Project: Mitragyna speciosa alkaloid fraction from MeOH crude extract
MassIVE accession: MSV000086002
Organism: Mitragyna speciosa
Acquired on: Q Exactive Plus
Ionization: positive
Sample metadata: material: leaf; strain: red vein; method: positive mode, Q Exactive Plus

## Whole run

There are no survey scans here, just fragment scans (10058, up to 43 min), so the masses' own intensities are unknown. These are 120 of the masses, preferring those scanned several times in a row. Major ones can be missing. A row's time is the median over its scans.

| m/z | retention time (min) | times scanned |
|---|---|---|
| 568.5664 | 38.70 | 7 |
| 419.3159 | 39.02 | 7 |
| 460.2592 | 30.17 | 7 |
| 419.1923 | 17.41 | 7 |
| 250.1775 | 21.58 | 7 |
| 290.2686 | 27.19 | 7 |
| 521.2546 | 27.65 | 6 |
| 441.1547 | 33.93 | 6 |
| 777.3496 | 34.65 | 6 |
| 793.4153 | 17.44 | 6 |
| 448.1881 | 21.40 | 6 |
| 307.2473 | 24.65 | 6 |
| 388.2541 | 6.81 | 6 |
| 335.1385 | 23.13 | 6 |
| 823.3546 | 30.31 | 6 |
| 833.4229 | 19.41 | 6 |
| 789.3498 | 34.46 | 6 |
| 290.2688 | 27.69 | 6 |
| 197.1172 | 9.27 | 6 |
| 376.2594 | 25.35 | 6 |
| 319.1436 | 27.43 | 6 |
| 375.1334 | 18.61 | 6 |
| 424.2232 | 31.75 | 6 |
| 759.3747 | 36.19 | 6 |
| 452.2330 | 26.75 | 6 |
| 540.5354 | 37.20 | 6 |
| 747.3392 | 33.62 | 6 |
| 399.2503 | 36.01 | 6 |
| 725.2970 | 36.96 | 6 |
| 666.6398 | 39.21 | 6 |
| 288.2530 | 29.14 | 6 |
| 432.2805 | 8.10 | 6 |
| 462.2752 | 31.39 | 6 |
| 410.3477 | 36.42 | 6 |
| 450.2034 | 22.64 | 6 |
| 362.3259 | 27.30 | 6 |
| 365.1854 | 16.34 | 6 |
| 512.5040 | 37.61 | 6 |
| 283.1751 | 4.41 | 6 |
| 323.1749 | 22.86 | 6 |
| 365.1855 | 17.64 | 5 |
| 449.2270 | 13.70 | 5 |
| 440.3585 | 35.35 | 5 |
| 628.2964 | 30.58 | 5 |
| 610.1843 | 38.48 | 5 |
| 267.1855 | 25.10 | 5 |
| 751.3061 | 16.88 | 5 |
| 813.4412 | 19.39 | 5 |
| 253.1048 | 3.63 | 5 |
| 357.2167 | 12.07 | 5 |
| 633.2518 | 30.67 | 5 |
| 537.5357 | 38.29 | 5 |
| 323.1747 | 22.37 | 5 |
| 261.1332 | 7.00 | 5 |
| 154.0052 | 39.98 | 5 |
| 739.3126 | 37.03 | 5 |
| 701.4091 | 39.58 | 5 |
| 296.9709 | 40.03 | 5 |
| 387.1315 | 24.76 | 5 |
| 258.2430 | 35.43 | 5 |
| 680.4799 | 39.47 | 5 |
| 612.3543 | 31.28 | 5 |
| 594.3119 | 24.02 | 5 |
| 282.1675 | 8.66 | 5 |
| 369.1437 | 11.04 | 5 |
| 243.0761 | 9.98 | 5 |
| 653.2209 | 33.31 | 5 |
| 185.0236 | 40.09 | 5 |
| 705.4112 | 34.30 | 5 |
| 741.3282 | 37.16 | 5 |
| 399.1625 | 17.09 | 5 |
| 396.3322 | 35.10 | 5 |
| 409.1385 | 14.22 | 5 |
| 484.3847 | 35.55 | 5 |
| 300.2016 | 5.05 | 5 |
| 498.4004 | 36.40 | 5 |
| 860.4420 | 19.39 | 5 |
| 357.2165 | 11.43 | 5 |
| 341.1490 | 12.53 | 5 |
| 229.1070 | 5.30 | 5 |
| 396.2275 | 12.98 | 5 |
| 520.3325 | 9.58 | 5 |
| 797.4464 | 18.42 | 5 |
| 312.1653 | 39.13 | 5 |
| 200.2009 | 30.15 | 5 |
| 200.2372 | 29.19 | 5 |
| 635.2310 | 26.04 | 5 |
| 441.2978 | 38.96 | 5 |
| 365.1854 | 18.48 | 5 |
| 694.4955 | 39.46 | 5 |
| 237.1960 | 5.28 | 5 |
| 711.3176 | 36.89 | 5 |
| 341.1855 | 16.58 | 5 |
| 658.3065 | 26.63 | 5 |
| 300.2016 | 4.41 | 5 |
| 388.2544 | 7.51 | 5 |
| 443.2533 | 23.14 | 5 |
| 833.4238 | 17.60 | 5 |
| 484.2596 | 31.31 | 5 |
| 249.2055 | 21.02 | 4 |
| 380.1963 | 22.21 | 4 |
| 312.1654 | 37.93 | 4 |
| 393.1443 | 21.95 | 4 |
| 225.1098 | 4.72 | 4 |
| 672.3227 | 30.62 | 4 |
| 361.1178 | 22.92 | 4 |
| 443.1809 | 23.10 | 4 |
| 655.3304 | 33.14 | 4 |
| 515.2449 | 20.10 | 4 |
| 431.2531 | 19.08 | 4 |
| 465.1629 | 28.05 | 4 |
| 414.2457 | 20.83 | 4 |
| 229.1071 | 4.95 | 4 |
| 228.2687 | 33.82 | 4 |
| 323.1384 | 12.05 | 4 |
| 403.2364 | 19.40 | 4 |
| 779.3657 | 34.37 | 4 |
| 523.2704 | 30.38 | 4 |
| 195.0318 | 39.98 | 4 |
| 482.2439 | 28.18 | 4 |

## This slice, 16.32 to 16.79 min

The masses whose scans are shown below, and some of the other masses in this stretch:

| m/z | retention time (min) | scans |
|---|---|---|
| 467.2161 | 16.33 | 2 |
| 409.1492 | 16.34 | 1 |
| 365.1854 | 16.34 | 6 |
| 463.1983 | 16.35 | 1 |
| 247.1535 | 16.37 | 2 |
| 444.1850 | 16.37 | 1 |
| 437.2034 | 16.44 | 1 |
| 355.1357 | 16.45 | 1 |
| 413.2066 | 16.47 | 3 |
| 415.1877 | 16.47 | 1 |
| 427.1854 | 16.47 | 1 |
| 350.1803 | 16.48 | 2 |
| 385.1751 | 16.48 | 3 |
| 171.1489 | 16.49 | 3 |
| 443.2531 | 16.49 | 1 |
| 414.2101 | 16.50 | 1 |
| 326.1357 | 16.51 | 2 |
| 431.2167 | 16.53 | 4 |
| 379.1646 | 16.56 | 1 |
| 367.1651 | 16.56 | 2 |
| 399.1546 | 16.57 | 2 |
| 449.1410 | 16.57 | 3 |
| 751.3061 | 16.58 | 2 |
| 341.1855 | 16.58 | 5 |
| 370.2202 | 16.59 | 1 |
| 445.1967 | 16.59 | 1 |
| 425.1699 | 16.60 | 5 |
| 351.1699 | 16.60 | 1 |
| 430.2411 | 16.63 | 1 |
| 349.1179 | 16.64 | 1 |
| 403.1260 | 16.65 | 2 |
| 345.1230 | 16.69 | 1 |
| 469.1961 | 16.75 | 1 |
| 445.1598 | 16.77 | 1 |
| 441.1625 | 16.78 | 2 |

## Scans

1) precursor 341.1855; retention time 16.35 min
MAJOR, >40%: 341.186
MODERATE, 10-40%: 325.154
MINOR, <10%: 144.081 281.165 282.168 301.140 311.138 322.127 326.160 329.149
Likely formula C20H24N2O3 ([M+H]+, ion C20H25N2O3+). Estimated probability 0.79.
Peak formulas, by exact mass: 144.081: C10H10N+ (loss of C10H15NO3) | 281.165: C18H21N2O+ (loss of C2H4O2) | 311.138: C18H19N2O3+ (loss of C2H6) | 325.154: C19H21N2O3+ (loss of CH4) | 341.186: precursor

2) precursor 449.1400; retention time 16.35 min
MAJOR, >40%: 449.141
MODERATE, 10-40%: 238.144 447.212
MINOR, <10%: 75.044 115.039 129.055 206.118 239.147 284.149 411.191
Fragments with one fitting formula: 115.039 C5H7O3+, 75.044 C3H7O2+.

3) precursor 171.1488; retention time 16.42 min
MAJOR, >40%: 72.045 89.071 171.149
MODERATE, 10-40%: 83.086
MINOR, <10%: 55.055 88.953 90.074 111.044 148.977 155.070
[M+H]+ of C9H18N2O; a weak lead is 3-Cyclohexyl-1,1-dimethylurea, CN(C)C(=O)NC1CCCCC1 or something close to it. Estimated probability 0.57.
Chance of each structure for C9H18N2O [M+H]+: 3-Cyclohexyl-1,1-dimethylurea, CN(C)C(=O)NC1CCCCC1, p=0.33 | none of these, p=0.67
Peak formulas, by exact mass: 55.055: C4H7+ (loss of C5H12N2O) | 72.045: C3H6NO+ (loss of C6H13N) | 83.086: C6H11+ (loss of C3H8N2O) | 89.071: C3H9N2O+ (loss of C6H10) | 171.149: precursor

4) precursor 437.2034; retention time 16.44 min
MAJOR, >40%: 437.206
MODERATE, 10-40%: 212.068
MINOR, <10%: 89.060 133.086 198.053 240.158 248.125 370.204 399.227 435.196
[M+Na]+ of C23H30N2O5: 7-Hydroxymitragynine, CCC1CN2CCC3(O)C(=Nc4cccc(OC)c43)C2CC1C(=COC)C(=O)OC, or an isomer much like it. This ion alone may not settle the call. Estimated probability 0.91.
Peak formulas, by exact mass: 198.053: C10H9NNaO2+ | 212.068: C11H11NNaO2+ | 248.125: C12H19NNaO3+ (loss of C11H11NO2) | 437.206: precursor

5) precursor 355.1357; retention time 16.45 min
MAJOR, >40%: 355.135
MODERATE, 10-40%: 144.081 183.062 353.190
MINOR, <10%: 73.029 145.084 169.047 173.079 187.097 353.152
Ion formula C15H24NaO8+; adduct and structure open. This ion alone may not settle the call.

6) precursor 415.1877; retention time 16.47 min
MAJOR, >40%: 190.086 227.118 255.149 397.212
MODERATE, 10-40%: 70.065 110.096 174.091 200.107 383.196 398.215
Fragments with one fitting formula: 110.096 C7H12N+, 70.065 C4H8N+.

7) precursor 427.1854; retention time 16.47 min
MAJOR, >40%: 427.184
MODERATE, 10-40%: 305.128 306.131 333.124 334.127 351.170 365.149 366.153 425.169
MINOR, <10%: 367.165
Ion formula probably C23H27N2O6+. Estimated probability 0.63.
Chance of each structure for C23H26N2O6 [M+H]+: COC(=O)C=C(C)C1=NC2CC3(C(=O)N(OC)c4cc(OC)ccc43)C3CC1C2CO3, p=0.20 | CC=C1CN2C3CC45c6ccc(O)cc6NC4(O3)C2CC1C5(COC(C)=O)C(=O)OC, p=0.06 | none of these, p=0.74
Peak formulas, by exact mass: 305.128: C19H17N2O2+ (loss of C4H10O4) | 333.124: C20H17N2O3+ | 334.127: C17H20NO6+ (loss of C6H7N) | 351.170: C21H23N2O3+ (loss of C2H4O3) | 365.149: C21H21N2O4+ (loss of C2H6O2) | 367.165: C21H23N2O4+ (loss of C2H4O2) | 427.184: precursor

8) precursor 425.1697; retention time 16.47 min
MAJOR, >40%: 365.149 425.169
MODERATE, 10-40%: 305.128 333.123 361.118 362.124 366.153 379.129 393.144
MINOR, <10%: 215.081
Likely formula C23H24N2O6 ([M+H]+, ion C23H25N2O6+). Estimated probability 0.95.
Peak formulas, by exact mass: 215.081: C12H11N2O2+ | 305.128: C19H17N2O2+ (loss of C4H8O4) | 333.123: C20H17N2O3+ (loss of C3H8O3) | 361.118: C21H17N2O4+ | 365.149: C21H21N2O4+ (loss of C2H4O2) | 379.129: C21H19N2O5+ (loss of C2H6O) | 393.144: C22H21N2O5+ (loss of CH4O) | 425.169: precursor

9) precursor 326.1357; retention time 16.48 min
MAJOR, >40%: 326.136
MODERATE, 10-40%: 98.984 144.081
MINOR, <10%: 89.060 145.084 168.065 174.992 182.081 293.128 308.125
Ion formula probably C17H21NNaO4+. Estimated probability 0.73.
Chance of each structure for C17H21NO4 [M+Na]+: diethyl 2-[(2-methyl-1H-indol-3-yl)methyl]propanedioate, CCOC(=O)C(Cc1c(C)[nH]c2ccccc12)C(=O)OCC, p=0.38 | none of these, p=0.62
Peak formulas, by exact mass: 144.081: C10H10N+ (loss of C7H11NaO4) | 168.065: C8H10NO3+ (loss of C9H11NaO) | 182.081: C9H12NO3+ (loss of C8H9NaO) | 308.125: C17H19NNaO3+ (loss of H2O) | 326.136: precursor

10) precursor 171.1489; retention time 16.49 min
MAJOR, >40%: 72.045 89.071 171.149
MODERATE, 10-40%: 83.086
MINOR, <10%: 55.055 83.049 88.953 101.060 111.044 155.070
[M+H]+ of C9H18N2O; a weak lead is 3-Cyclohexyl-1,1-dimethylurea, CN(C)C(=O)NC1CCCCC1 or something close to it. Estimated probability 0.56.
Chance of each structure for C9H18N2O [M+H]+: 3-Cyclohexyl-1,1-dimethylurea, CN(C)C(=O)NC1CCCCC1, p=0.32 | none of these, p=0.68
Peak formulas, by exact mass: 55.055: C4H7+ (loss of C5H12N2O) | 72.045: C3H6NO+ (loss of C6H13N) | 83.049: C5H7O+ (loss of C4H12N2) | 83.086: C6H11+ (loss of C3H8N2O) | 89.071: C3H9N2O+ (loss of C6H10) | 171.149: precursor

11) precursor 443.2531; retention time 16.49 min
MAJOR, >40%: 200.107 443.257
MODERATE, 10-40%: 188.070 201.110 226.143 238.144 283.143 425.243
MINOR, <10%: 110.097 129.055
Ion formula probably C25H35N2O5+. Estimated probability 0.54.
Peak formulas, by exact mass: 110.097: C7H12N+ | 129.055: C6H9O3+ | 188.070: C11H10NO2+ | 200.107: C13H14NO+ | 226.143: C12H20NO3+ | 238.144: C13H20NO3+ | 283.143: C17H19N2O2+ (loss of C8H16O3) | 425.243: C25H33N2O4+ (loss of H2O) | 443.257: precursor

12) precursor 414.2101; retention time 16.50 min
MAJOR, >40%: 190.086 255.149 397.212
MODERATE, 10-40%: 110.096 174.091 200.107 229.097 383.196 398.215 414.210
Likely formula C23H28N2O5 ([M+H]+, ion C23H29N2O5+). The selected precursor is its M+1 isotope peak. Estimated probability 0.75.

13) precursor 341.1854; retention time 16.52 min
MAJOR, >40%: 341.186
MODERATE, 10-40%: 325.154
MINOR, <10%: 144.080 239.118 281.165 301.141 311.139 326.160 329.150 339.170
Likely formula C20H24N2O3 ([M+H]+, ion C20H25N2O3+). Estimated probability 0.78.
Peak formulas, by exact mass: 144.080: C10H10N+ (loss of C10H15NO3) | 239.118: C15H15N2O+ (loss of C5H10O2) | 281.165: C18H21N2O+ (loss of C2H4O2) | 311.139: C18H19N2O3+ (loss of C2H6) | 325.154: C19H21N2O3+ (loss of CH4) | 341.186: precursor

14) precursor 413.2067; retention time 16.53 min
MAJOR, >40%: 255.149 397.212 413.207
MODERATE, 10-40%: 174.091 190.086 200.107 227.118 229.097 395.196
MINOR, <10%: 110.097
Likely formula C23H28N2O5 ([M+H]+, ion C23H29N2O5+). Estimated probability 0.94.
Peak formulas, by exact mass: 110.097: C7H12N+ | 174.091: C11H12NO+ | 190.086: C11H12NO2+ | 200.107: C13H14NO+ | 227.118: C14H15N2O+ (loss of C9H14O4) | 229.097: C13H13N2O2+ (loss of C10H16O3) | 255.149: C16H19N2O+ (loss of C7H10O4) | 395.196: C23H27N2O4+ (loss of H2O) | 413.207: precursor

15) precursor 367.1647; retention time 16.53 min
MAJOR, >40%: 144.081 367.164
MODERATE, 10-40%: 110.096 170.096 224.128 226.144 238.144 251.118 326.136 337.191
Likely formula C21H22N2O4 ([M+H]+, ion C21H23N2O4+). Estimated probability 0.90.
Peak formulas, by exact mass: 110.096: C7H12N+ | 144.081: C10H10N+ | 170.096: C12H12N+ (loss of C9H11NO4) | 224.128: C12H18NO3+ (loss of C9H5NO) | 251.118: C16H15N2O+ (loss of C5H8O3) | 367.164: precursor

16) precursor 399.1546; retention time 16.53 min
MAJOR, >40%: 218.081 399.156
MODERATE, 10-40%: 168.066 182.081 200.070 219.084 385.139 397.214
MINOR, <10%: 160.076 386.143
Likely formula C21H22N2O6 ([M+H]+, ion C21H23N2O6+). Estimated probability 0.84.
Peak formulas, by exact mass: 160.076: C10H10NO+ | 168.066: C8H10NO3+ | 182.081: C9H12NO3+ | 200.070: C12H10NO2+ (loss of C9H13NO4) | 218.081: C12H12NO3+ (loss of C9H11NO3) | 385.139: C20H21N2O6+ (loss of CH2) | 399.156: precursor

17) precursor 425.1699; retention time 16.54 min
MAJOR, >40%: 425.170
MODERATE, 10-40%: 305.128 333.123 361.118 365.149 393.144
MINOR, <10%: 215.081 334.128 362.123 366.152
Likely formula C23H24N2O6 ([M+H]+, ion C23H25N2O6+). Estimated probability 0.96.
Peak formulas, by exact mass: 215.081: C12H11N2O2+ | 305.128: C19H17N2O2+ (loss of C4H8O4) | 333.123: C20H17N2O3+ (loss of C3H8O3) | 361.118: C21H17N2O4+ | 365.149: C21H21N2O4+ (loss of C2H4O2) | 393.144: C22H21N2O5+ (loss of CH4O) | 425.170: precursor

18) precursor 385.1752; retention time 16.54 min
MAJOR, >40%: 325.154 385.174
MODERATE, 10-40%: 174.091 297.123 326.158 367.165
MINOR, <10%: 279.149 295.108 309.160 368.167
Likely formula C21H24N2O5 ([M+H]+, ion C21H25N2O5+). Estimated probability 0.94.
Peak formulas, by exact mass: 174.091: C11H12NO+ | 279.149: C18H19N2O+ (loss of C3H6O4) | 295.108: C17H15N2O3+ (loss of C4H10O2) | 297.123: C17H17N2O3+ (loss of C4H8O2) | 309.160: C19H21N2O2+ (loss of C2H4O3) | 325.154: C19H21N2O3+ (loss of C2H4O2) | 367.165: C21H23N2O4+ (loss of H2O) | 385.174: precursor

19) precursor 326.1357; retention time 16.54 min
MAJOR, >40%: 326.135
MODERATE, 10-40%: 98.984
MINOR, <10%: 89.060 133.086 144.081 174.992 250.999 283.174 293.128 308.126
Ion formula probably C17H21NNaO4+. This scan alone may not settle the call. Estimated probability 0.72.
Chance of each structure for C17H21NO4 [M+Na]+: diethyl 2-[(2-methyl-1H-indol-3-yl)methyl]propanedioate, CCOC(=O)C(Cc1c(C)[nH]c2ccccc12)C(=O)OCC, p=0.24 | none of these, p=0.76
Peak formulas, by exact mass: 144.081: C10H10N+ (loss of C7H11NaO4) | 308.126: C17H19NNaO3+ (loss of H2O) | 326.135: precursor

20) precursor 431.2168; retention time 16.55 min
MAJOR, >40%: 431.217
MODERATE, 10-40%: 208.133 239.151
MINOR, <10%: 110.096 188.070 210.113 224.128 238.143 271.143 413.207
Likely formula C23H30N2O6 ([M+H]+, ion C23H31N2O6+). Estimated probability 0.97.
Peak formulas, by exact mass: 110.096: C7H12N+ | 188.070: C11H10NO2+ | 208.133: C12H18NO2+ | 210.113: C11H16NO3+ | 224.128: C12H18NO3+ | 238.143: C13H20NO3+ (loss of C10H11NO3) | 239.151: C13H21NO3+• | 271.143: C16H19N2O2+ (loss of C7H12O4) | 413.207: C23H29N2O5+ (loss of H2O) | 431.217: precursor

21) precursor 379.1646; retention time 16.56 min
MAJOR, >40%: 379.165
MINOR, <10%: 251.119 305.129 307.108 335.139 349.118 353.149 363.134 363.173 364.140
Tentative formulas, best first: C22H23N2O4+, score 0.47.

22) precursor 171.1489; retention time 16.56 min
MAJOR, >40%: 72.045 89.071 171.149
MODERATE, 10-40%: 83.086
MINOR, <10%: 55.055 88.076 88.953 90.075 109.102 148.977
Likely formula C9H18N2O ([M+H]+, ion C9H19N2O+). Estimated probability 0.89.
Chance of each structure for C9H18N2O [M+H]+: 3-Cyclohexyl-1,1-dimethylurea, CN(C)C(=O)NC1CCCCC1, p=0.14 | none of these, p=0.86
Peak formulas, by exact mass: 55.055: C4H7+ (loss of C5H12N2O) | 72.045: C3H6NO+ (loss of C6H13N) | 83.086: C6H11+ (loss of C3H8N2O) | 89.071: C3H9N2O+ (loss of C6H10) | 171.149: precursor

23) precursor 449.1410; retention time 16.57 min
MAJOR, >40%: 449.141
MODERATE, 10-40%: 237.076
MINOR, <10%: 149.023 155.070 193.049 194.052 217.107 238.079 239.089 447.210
Unknown.

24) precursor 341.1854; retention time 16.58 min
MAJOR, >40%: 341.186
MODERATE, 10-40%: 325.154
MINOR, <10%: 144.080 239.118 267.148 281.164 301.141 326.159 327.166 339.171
Likely formula C20H24N2O3 ([M+H]+, ion C20H25N2O3+). Estimated probability 0.79.
Peak formulas, by exact mass: 144.080: C10H10N+ (loss of C10H15NO3) | 239.118: C15H15N2O+ (loss of C5H10O2) | 267.148: C17H19N2O+ (loss of C3H6O2) | 281.164: C18H21N2O+ (loss of C2H4O2) | 325.154: C19H21N2O3+ (loss of CH4) | 341.186: precursor

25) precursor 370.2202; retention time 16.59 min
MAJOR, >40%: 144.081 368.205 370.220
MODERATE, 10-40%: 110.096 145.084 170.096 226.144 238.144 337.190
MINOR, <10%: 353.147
Likely Hirsutine, CCC1CN2CCc3c([nH]c4ccccc34)C2CC1C(=COC)C(=O)OC (C22H28N2O3, [M+H]+). The selected precursor is its M+1 isotope peak. Estimated probability 0.83.

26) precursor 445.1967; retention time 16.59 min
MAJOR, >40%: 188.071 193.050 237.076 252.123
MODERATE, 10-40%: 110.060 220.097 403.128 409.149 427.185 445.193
Likely formula C23H28N2O7 ([M+H]+, ion C23H29N2O7+). Estimated probability 0.88.
Peak formulas, by exact mass: 110.060: C6H8NO+ | 188.071: C11H10NO2+ | 193.050: C10H9O4+ | 220.097: C12H14NO3+ | 237.076: C12H13O5+ | 252.123: C13H18NO4+ (loss of C10H11NO3) | 427.185: C23H27N2O6+ (loss of H2O) | 445.193: precursor

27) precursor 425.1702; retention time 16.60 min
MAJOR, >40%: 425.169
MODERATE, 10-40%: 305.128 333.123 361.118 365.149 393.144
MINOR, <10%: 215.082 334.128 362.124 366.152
Likely formula C23H24N2O6 ([M+H]+, ion C23H25N2O6+). Estimated probability 0.95.
Peak formulas, by exact mass: 215.082: C12H11N2O2+ | 305.128: C19H17N2O2+ (loss of C4H8O4) | 333.123: C20H17N2O3+ (loss of C3H8O3) | 361.118: C21H17N2O4+ | 362.124: C21H18N2O4+• | 365.149: C21H21N2O4+ (loss of C2H4O2) | 393.144: C22H21N2O5+ (loss of CH4O) | 425.169: precursor

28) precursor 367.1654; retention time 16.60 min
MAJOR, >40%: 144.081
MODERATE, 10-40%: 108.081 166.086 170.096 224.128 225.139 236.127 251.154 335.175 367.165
Likely formula C21H22N2O4 ([M+H]+, ion C21H23N2O4+). Estimated probability 0.88.
Peak formulas, by exact mass: 108.081: C7H10N+ | 144.081: C10H10N+ | 166.086: C9H12NO2+ | 170.096: C12H12N+ (loss of C9H11NO4) | 224.128: C12H18NO3+ (loss of C9H5NO) | 225.139: C15H17N2+ (loss of C6H6O4) | 236.127: C13H18NO3+ (loss of C8H5NO) | 251.154: C17H19N2+ (loss of C4H4O4) | 367.165: precursor

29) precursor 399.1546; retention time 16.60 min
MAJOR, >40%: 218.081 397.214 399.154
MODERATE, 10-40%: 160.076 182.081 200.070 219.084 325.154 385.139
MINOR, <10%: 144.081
Likely formula C21H22N2O6 ([M+H]+, ion C21H23N2O6+). Estimated probability 0.83.
Peak formulas, by exact mass: 144.081: C10H10N+ | 160.076: C10H10NO+ | 182.081: C9H12NO3+ | 200.070: C12H10NO2+ (loss of C9H13NO4) | 218.081: C12H12NO3+ (loss of C9H11NO3) | 325.154: C19H21N2O3+ (loss of C2H2O3) | 385.139: C20H21N2O6+ (loss of CH2) | 399.154: precursor

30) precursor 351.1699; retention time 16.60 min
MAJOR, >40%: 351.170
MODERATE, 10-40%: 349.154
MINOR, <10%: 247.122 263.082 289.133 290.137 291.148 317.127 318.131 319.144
Ion formula probably C21H23N2O3+.

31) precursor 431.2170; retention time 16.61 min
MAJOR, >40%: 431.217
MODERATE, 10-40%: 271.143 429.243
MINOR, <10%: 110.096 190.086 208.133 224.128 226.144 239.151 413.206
Likely formula C23H30N2O6 ([M+H]+, ion C23H31N2O6+). Estimated probability 0.94.
Peak formulas, by exact mass: 110.096: C7H12N+ | 190.086: C11H12NO2+ | 208.133: C12H18NO2+ | 224.128: C12H18NO3+ | 226.144: C12H20NO3+ | 239.151: C13H21NO3+• | 271.143: C16H19N2O2+ (loss of C7H12O4) | 413.206: C23H29N2O5+ (loss of H2O) | 431.217: precursor

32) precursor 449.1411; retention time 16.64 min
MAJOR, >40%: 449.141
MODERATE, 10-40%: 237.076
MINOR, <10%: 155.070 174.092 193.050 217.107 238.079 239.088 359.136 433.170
No confident match or formula.

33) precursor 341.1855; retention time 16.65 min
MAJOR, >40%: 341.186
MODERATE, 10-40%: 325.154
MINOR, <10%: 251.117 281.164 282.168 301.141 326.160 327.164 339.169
Likely formula C20H24N2O3 ([M+H]+, ion C20H25N2O3+). Estimated probability 0.79.
Peak formulas, by exact mass: 281.164: C18H21N2O+ (loss of C2H4O2) | 325.154: C19H21N2O3+ (loss of CH4) | 341.186: precursor

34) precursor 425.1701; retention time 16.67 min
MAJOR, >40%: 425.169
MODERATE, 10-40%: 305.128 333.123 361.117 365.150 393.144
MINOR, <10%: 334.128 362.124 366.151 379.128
Likely formula C23H24N2O6 ([M+H]+, ion C23H25N2O6+). Estimated probability 0.94.
Peak formulas, by exact mass: 305.128: C19H17N2O2+ (loss of C4H8O4) | 333.123: C20H17N2O3+ (loss of C3H8O3) | 361.117: C21H17N2O4+ | 365.150: C21H21N2O4+ (loss of C2H4O2) | 379.128: C21H19N2O5+ (loss of C2H6O) | 393.144: C22H21N2O5+ (loss of CH4O) | 425.169: precursor

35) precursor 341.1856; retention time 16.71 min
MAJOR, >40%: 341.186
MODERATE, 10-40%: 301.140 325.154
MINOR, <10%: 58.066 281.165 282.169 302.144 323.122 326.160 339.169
Likely formula C20H24N2O3 ([M+H]+, ion C20H25N2O3+). Estimated probability 0.77.
Peak formulas, by exact mass: 58.066: C3H8N+ | 281.165: C18H21N2O+ (loss of C2H4O2) | 325.154: C19H21N2O3+ (loss of CH4) | 341.186: precursor

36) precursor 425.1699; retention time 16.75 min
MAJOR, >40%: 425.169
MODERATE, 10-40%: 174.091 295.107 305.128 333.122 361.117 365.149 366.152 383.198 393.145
Likely formula C23H24N2O6 ([M+H]+, ion C23H25N2O6+). Estimated probability 0.91.
Peak formulas, by exact mass: 174.091: C11H12NO+ | 295.107: C17H15N2O3+ (loss of C6H10O3) | 305.128: C19H17N2O2+ (loss of C4H8O4) | 333.122: C20H17N2O3+ (loss of C3H8O3) | 361.117: C21H17N2O4+ | 365.149: C21H21N2O4+ (loss of C2H4O2) | 393.145: C22H21N2O5+ (loss of CH4O) | 425.169: precursor

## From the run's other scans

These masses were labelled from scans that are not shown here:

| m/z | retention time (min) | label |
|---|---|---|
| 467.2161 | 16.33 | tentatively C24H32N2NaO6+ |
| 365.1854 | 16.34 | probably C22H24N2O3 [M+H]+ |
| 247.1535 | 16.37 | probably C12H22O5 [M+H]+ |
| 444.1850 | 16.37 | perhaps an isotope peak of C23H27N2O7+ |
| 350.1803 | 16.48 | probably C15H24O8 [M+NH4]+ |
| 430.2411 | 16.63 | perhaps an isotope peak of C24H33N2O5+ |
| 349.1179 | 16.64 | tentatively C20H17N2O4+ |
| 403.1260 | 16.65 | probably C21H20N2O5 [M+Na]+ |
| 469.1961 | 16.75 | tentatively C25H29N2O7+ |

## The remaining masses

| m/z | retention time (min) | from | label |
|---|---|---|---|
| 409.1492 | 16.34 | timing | probably [M+2Na-H]+ of the molecule that gives 365.1854 (C22H24N2O3) |
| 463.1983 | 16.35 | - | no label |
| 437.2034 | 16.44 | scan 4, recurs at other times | likely 7-Hydroxymitragynine or an isomer, C23H30N2O5 [M+Na]+ (perhaps background, or a peak's tail) |
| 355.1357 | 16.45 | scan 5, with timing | probably [M+Na]+ of the molecule that gives 350.1803 (C15H24O8) |
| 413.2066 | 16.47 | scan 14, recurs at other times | probably C23H28N2O5 [M+H]+ (perhaps background, or a peak's tail) |
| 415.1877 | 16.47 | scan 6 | no label |
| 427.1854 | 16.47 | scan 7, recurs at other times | tentatively C23H27N2O6+ (perhaps background, or a peak's tail) |
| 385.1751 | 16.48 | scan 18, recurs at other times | probably C21H24N2O5 [M+H]+ (perhaps background, or a peak's tail) |
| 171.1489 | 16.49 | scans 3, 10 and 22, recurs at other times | tentatively 3-Cyclohexyl-1,1-dimethylurea or an isomer, C9H18N2O [M+H]+ (perhaps background, or a peak's tail) |
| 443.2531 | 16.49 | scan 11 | tentatively C25H35N2O5+ |
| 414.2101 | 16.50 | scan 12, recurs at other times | perhaps an isotope peak of C23H29N2O5+ (perhaps background, or a peak's tail) |
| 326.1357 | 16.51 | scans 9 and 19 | tentatively C17H21NNaO4+ |
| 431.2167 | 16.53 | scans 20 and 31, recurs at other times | probably C23H30N2O6 [M+H]+ (perhaps background, or a peak's tail) |
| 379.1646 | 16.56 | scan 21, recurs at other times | no label (perhaps background, or a peak's tail) |
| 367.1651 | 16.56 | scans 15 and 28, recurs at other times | probably C21H22N2O4 [M+H]+ (perhaps background, or a peak's tail) |
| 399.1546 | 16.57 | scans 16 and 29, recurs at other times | probably C21H22N2O6 [M+H]+ (perhaps background, or a peak's tail) |
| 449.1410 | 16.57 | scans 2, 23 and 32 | no label |
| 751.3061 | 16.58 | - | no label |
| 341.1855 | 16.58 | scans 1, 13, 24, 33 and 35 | probably C20H24N2O3 [M+H]+ |
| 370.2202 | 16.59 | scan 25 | perhaps an isotope peak of C22H29N2O3+ |
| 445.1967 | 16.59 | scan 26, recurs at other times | probably C23H28N2O7 [M+H]+ (perhaps background, or a peak's tail) |
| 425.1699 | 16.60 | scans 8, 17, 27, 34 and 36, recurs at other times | probably C23H24N2O6 [M+H]+ (perhaps background, or a peak's tail) |
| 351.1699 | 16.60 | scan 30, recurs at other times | tentatively C21H23N2O3+ (perhaps background, or a peak's tail) |
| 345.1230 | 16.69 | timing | probably [M+H-2H2O]+ of the molecule that gives 403.1260 (C21H20N2O5) |
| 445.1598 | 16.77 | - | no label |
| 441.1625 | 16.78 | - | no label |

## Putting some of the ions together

- At 16.34 min, 2 masses probably come from one molecule, C22H24N2O3: 365.1854 [M+H]+ and 409.1492 [M+2Na-H]+.
- At 16.48 min, 2 masses probably come from one molecule, C15H24O8: 350.1803 [M+NH4]+ and 355.1357 [M+Na]+.
- At 16.65 min, 2 masses probably come from one molecule, C21H20N2O5: 403.1260 [M+Na]+ and 345.1230 [M+H-2H2O]+.